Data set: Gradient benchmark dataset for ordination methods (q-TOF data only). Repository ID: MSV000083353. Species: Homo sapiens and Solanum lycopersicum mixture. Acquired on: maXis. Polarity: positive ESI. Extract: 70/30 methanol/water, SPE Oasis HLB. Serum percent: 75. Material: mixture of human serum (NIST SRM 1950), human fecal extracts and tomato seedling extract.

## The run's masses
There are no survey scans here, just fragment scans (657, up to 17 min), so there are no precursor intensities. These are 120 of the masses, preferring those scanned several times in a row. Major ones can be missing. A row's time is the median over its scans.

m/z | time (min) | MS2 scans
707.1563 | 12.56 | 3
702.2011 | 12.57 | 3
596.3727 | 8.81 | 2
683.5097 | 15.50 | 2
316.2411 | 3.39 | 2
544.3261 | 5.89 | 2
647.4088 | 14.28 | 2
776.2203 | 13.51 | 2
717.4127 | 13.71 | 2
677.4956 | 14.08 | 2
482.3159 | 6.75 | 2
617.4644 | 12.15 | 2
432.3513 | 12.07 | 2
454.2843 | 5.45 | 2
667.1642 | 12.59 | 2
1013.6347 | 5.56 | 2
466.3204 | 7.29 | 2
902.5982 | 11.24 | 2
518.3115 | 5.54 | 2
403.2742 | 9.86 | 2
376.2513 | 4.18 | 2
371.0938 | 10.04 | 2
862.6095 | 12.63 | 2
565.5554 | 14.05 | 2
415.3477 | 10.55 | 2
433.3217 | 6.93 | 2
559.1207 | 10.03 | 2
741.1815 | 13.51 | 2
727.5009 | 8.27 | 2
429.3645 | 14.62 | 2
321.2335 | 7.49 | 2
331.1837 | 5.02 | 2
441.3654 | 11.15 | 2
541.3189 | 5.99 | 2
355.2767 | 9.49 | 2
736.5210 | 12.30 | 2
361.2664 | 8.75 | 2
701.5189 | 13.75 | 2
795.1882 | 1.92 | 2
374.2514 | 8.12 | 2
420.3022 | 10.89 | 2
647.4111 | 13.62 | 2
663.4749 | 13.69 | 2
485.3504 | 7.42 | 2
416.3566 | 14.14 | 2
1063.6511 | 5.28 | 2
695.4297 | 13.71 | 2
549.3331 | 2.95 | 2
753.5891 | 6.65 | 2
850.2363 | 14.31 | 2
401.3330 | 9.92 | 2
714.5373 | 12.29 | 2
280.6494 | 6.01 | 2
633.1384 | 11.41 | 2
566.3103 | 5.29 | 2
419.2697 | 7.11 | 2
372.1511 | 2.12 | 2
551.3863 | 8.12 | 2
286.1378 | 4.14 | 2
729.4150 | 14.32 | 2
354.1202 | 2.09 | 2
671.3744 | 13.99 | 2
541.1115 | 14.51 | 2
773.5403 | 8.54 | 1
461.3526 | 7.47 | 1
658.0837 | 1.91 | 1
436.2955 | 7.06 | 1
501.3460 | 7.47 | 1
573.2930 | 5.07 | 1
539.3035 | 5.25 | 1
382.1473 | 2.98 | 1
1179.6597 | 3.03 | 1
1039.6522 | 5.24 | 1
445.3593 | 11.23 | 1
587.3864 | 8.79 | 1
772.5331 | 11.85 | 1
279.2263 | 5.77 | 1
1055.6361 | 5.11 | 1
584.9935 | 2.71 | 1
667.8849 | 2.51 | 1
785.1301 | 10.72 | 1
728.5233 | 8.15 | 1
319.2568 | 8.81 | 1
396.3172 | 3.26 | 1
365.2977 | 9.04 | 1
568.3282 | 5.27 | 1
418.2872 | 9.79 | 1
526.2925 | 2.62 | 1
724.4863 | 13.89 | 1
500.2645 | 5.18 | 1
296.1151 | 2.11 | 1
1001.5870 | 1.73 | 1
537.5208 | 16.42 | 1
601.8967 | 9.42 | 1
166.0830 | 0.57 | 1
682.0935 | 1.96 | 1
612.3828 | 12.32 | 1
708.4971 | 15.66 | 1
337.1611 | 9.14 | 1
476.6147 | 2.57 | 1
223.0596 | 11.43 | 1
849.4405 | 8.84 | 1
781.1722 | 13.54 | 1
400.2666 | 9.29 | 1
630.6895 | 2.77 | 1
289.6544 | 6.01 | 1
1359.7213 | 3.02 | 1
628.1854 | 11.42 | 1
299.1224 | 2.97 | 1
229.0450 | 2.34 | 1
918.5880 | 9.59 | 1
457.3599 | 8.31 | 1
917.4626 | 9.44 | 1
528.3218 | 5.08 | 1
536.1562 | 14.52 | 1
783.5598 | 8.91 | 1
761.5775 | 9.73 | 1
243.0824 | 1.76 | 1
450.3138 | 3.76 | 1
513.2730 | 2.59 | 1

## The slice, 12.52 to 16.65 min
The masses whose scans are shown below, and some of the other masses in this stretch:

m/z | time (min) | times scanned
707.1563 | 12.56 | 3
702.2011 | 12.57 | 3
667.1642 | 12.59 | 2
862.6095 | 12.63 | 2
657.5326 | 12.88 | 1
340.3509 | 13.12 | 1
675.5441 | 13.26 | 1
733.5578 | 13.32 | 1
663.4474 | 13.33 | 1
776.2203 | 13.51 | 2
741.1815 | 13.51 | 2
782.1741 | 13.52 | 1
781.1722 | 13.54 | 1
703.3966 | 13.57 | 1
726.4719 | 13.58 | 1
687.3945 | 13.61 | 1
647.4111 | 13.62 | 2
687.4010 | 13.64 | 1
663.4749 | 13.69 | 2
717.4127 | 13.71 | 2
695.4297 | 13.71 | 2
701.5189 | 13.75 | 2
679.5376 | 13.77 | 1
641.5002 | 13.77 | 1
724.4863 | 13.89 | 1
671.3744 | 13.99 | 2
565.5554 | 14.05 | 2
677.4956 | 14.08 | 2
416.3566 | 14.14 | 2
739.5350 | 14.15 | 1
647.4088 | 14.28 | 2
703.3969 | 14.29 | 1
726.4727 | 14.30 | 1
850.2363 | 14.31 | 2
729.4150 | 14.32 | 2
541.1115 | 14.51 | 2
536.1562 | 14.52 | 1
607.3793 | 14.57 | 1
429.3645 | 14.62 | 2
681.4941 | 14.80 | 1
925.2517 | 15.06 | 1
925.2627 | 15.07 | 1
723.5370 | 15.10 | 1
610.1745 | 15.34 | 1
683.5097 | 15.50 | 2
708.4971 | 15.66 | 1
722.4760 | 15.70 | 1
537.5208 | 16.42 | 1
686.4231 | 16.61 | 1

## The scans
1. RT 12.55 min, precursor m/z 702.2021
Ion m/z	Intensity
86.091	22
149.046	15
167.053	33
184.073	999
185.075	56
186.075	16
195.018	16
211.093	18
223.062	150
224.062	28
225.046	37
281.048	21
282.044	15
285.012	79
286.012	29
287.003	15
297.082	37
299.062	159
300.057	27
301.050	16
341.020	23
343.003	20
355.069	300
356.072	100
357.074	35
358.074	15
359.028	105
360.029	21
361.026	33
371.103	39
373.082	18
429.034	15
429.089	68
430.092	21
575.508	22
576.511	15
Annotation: Likely siloxane background ion.

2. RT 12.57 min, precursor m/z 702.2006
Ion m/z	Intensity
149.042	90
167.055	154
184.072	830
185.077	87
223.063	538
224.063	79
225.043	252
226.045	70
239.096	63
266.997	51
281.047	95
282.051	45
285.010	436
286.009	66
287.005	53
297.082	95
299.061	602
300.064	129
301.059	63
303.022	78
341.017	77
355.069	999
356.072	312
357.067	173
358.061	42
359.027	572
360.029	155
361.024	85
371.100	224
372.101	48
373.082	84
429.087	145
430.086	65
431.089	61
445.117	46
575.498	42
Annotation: Likely siloxane background ion.

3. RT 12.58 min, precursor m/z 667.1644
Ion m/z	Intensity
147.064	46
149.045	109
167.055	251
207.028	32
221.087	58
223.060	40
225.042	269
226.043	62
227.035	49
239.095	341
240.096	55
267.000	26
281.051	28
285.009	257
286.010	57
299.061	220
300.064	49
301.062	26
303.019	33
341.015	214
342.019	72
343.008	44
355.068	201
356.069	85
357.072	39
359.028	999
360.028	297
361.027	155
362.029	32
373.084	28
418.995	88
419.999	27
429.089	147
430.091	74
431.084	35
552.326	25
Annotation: Likely siloxane background ion.

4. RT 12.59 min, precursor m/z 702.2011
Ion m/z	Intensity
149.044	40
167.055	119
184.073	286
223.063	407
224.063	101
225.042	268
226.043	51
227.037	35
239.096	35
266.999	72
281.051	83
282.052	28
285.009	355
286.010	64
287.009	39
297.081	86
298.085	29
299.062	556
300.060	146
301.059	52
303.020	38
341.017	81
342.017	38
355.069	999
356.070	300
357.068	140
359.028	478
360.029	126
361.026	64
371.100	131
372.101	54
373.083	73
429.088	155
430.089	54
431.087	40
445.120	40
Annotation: Likely siloxane background ion.

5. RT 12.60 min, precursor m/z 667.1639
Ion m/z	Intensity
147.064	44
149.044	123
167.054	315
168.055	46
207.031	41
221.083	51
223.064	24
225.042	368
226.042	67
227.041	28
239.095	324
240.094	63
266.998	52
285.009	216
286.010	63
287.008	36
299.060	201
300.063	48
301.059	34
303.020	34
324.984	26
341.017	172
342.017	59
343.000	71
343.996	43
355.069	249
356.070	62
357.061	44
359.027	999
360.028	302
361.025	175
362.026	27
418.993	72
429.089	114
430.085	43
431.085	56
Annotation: Likely siloxane background ion.

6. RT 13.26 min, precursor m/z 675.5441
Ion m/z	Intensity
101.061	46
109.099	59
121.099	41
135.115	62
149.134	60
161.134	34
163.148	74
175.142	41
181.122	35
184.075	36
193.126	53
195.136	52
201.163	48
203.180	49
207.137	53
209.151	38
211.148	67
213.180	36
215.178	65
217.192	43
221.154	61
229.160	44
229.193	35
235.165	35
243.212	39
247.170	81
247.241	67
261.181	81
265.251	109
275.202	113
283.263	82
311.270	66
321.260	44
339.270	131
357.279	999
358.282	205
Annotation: Best ion formula, uncertain: C37H76N2O6P+. This ion alone may not settle the call.
Peak formulas, by exact mass: 101.061 = C5H9O2+; 109.099 = C8H13+; 121.099 = C4H13N2O2+; 135.115 = C10H15+; 149.134 = C11H17+; 163.148 = C12H19+; 175.142 = C8H19N2O2+; 201.163 = C15H21+; 203.180 = C15H23+; 207.137 = C13H19O2+; 221.154 = C14H21O2+; 229.160 = C16H21O+; 247.170 = C16H23O2+; 265.251 = C18H33O+; 275.202 = C18H27O2+; 283.263 = C18H35O2+; 339.270 = C24H35O+; 357.279 = C24H37O2+

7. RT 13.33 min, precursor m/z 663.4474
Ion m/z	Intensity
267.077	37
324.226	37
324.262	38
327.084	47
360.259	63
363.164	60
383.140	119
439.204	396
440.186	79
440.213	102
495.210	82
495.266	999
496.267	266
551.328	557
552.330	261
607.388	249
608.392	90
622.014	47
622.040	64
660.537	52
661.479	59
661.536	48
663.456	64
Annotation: [M+H]+ of C42H63O4P, probably Tris(2,4-di-tert-butylphenyl)phosphate, CC(C)(C)c1ccc(OP(=O)(Oc2ccc(C(C)(C)C)cc2C(C)(C)C)Oc2ccc(C(C)(C)C)cc2C(C)(C)C)c(C(C)(C)C)c1.
Peak formulas, by exact mass: 383.140 = C22H24O4P+; 439.204 = C26H32O4P+; 495.266 = C30H40O4P+; 551.328 = C34H48O4P+; 607.388 = C38H56O4P+ (C4H8 lost); 663.456 = C42H64O4P+ precursor
Possible structures for C42H63O4P [M+H]+ (probability): 82% Tris(2,4-di-tert-butylphenyl)phosphate, CC(C)(C)c1ccc(OP(=O)(Oc2ccc(C(C)(C)C)cc2C(C)(C)C)Oc2ccc(C(C)(C)C)cc2C(C)(C)C)c(C(C)(C)C)c1; 18% other

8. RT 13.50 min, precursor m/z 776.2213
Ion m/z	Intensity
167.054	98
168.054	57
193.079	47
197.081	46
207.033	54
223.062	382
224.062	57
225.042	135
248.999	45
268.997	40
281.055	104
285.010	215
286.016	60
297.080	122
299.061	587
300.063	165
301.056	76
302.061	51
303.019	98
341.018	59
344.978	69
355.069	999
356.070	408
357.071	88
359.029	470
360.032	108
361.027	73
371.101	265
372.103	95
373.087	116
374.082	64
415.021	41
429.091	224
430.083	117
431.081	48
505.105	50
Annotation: Likely siloxane background ion.

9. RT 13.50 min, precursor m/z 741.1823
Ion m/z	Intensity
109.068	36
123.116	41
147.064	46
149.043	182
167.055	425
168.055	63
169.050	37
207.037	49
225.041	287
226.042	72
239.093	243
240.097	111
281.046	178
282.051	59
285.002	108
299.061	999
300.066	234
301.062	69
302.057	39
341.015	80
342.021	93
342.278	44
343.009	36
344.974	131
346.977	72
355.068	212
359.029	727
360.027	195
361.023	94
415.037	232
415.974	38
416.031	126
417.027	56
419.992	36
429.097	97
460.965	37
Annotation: Likely siloxane background ion.

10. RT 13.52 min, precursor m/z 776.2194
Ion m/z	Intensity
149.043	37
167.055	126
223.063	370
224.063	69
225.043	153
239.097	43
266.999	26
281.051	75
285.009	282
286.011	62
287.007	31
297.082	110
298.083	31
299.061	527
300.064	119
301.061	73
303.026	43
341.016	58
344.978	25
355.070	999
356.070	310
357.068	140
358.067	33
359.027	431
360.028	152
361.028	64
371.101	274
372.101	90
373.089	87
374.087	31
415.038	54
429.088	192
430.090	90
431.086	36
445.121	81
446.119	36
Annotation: Likely siloxane background ion.

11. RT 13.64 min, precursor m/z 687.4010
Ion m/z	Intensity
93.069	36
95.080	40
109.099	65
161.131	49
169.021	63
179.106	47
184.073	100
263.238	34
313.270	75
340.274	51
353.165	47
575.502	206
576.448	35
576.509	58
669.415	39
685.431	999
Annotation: Best ion formula, uncertain: C44H56NaO5+. This ion alone may not settle the call.

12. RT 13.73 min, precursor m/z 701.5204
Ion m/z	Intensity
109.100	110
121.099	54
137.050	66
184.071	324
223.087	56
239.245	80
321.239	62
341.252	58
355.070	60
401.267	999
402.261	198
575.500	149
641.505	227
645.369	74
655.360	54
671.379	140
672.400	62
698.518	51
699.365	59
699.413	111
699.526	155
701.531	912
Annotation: Tentatively the lipid PE-Cer 34:0;O3 (C36H75N2O7P, [M+Na]+). This ion alone may not settle the call.
Peak formulas, by exact mass: 402.261 = C17H41NO7P+

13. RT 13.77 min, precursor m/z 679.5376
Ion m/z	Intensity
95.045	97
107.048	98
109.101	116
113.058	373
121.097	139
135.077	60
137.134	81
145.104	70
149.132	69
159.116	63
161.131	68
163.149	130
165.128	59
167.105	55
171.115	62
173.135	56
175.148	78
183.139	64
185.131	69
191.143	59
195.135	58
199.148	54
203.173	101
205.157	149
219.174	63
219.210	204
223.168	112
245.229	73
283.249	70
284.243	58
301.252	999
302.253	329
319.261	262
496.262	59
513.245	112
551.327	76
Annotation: Appears at about the same time as scan 12, and together they fit one molecule, C36H75N2O7P, as [M+Na]+ there and [M+H]+ here. Tentatively the lipid PE-Cer 34:0;O3 (C36H75N2O7P, [M+H]+). A better scan would help confirm this.
Peak formulas, by exact mass: 107.048 = C7H7O+; 109.101 = C8H13+; 113.058 = C6H9O2+; 121.097 = C4H13N2O2+; 135.077 = C4H11N2O3+; 149.132 = C11H17+; 159.116 = C12H15+; 161.131 = C12H17+; 163.149 = C12H19+; 165.128 = C11H17O+; 171.115 = C8H15N2O2+; 175.148 = C13H19+; 183.139 = C11H19O2+; 185.131 = C14H17+; 191.143 = C13H19O+; 195.135 = C7H19N2O4+; 199.148 = C15H19+; 219.174 = C15H23O+; 219.210 = C16H27+; 223.168 = C14H23O2+; 245.229 = C18H29+; 301.252 = C21H33O+

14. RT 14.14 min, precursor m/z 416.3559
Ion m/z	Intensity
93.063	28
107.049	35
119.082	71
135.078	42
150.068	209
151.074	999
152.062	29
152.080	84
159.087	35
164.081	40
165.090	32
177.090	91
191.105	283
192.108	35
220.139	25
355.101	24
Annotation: Best ion formula, uncertain: C27H46NO2+. A better scan would help confirm this.
Peak formulas, by exact mass: 151.074 = C9H11O2+; 177.090 = C11H13O2+; 191.105 = C12H15O2+

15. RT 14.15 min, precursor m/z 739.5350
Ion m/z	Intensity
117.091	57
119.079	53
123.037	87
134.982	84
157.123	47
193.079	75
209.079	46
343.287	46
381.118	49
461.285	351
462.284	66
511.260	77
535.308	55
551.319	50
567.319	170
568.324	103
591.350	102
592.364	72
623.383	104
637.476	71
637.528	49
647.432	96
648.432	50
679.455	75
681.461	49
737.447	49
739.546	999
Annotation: Best ion formula, uncertain: C40H76NaO10+. This ion alone may not settle the call.

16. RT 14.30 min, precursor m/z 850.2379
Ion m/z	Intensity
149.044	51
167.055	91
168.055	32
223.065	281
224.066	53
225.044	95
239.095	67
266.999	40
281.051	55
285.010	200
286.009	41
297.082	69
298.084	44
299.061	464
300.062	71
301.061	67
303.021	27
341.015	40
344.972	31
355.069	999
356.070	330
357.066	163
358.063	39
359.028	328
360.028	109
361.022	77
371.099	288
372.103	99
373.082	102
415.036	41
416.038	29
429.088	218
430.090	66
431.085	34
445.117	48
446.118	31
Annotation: Likely siloxane background ion.

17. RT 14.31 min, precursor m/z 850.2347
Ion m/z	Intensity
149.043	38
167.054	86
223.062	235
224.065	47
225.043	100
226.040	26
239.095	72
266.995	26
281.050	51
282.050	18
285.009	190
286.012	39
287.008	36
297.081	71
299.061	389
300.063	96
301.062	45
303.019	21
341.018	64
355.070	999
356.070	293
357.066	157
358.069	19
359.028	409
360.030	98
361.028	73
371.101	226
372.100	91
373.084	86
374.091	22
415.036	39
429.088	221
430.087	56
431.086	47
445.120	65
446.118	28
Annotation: Likely siloxane background ion.

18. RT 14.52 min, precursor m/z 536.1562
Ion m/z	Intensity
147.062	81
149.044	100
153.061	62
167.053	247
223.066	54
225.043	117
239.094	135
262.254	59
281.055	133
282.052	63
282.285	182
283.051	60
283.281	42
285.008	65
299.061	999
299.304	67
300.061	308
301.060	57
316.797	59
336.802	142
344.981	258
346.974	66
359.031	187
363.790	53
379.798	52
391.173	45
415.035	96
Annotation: Likely siloxane background ion.

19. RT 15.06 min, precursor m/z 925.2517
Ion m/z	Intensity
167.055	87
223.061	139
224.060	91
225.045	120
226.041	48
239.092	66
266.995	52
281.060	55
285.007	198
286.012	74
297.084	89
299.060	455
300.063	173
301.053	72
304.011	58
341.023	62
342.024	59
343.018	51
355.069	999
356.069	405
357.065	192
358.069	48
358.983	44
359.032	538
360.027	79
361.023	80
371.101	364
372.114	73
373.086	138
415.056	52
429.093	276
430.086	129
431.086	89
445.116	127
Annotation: Likely siloxane background ion.

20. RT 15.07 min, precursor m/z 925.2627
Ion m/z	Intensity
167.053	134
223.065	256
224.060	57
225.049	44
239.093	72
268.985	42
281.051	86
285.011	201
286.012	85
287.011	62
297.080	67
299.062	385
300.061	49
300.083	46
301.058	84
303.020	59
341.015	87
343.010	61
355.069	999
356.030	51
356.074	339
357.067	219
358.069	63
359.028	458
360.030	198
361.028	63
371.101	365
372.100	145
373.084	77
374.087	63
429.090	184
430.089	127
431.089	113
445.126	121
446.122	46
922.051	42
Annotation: Likely siloxane background ion.

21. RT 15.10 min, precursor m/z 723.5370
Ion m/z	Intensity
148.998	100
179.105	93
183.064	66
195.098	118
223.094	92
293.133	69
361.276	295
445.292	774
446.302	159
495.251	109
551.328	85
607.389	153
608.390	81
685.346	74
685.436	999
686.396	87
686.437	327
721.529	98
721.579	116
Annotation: Best ion formula, uncertain: C40H76NaO9+. This ion alone may not settle the call. Much of the strong signal is not assigned to this ion.

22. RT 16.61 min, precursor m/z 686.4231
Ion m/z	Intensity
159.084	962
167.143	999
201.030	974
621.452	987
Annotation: Likely formula C44H57NO4 ([M+Na]+, ion C44H57NNaO4+). This ion alone may not settle the call.
Peak formulas, by exact mass: 167.143 = C11H19O+

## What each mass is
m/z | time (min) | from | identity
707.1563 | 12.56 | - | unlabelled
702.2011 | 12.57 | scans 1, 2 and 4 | probably a siloxane background ion
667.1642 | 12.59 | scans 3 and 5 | probably a siloxane background ion
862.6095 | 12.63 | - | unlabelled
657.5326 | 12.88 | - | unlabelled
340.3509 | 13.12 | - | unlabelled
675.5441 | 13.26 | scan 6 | tentatively C37H76N2O6P+
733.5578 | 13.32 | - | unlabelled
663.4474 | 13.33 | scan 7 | likely Tris(2,4-di-tert-butylphenyl)phosphate, C42H63O4P [M+H]+, usually a lab contaminant
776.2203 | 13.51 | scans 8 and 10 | probably a siloxane background ion
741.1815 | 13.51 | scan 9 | probably a siloxane background ion
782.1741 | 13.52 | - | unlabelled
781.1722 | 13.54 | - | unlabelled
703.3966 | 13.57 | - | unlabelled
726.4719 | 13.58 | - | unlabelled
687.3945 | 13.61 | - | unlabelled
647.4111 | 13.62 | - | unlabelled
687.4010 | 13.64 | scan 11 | tentatively C44H56NaO5+
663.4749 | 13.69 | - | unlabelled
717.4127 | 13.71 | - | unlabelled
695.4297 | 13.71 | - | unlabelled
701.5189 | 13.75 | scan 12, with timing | probably [M+Na]+ of the molecule that gives 679.5376 (tentatively PE-Cer 34:0;O3)
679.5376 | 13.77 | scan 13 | tentatively PE-Cer 34:0;O3, C36H75N2O7P [M+H]+
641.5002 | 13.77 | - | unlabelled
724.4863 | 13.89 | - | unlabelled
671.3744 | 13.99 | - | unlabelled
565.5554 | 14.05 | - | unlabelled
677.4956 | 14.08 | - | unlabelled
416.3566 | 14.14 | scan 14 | tentatively C27H46NO2+
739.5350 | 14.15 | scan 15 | tentatively C40H76NaO10+
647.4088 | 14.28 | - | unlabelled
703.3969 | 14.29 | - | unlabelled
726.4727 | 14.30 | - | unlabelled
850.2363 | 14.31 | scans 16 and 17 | probably a siloxane background ion
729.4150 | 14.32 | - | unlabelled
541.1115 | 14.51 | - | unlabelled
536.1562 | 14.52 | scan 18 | probably a siloxane background ion
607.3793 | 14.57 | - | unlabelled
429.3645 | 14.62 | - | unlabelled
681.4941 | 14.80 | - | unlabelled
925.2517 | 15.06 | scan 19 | probably a siloxane background ion
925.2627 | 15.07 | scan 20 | probably a siloxane background ion
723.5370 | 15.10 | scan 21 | tentatively C40H76NaO9+ (the spectrum may be mixed)
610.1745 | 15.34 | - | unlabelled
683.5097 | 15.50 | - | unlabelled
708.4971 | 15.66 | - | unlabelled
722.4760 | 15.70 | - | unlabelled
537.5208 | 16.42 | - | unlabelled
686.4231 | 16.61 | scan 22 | probably C44H57NO4 [M+Na]+

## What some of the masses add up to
- At 13.77 min, 2 masses probably come from one molecule, tentatively PE-Cer 34:0;O3 (C36H75N2O7P): 679.5376 [M+H]+ and 701.5189 [M+Na]+.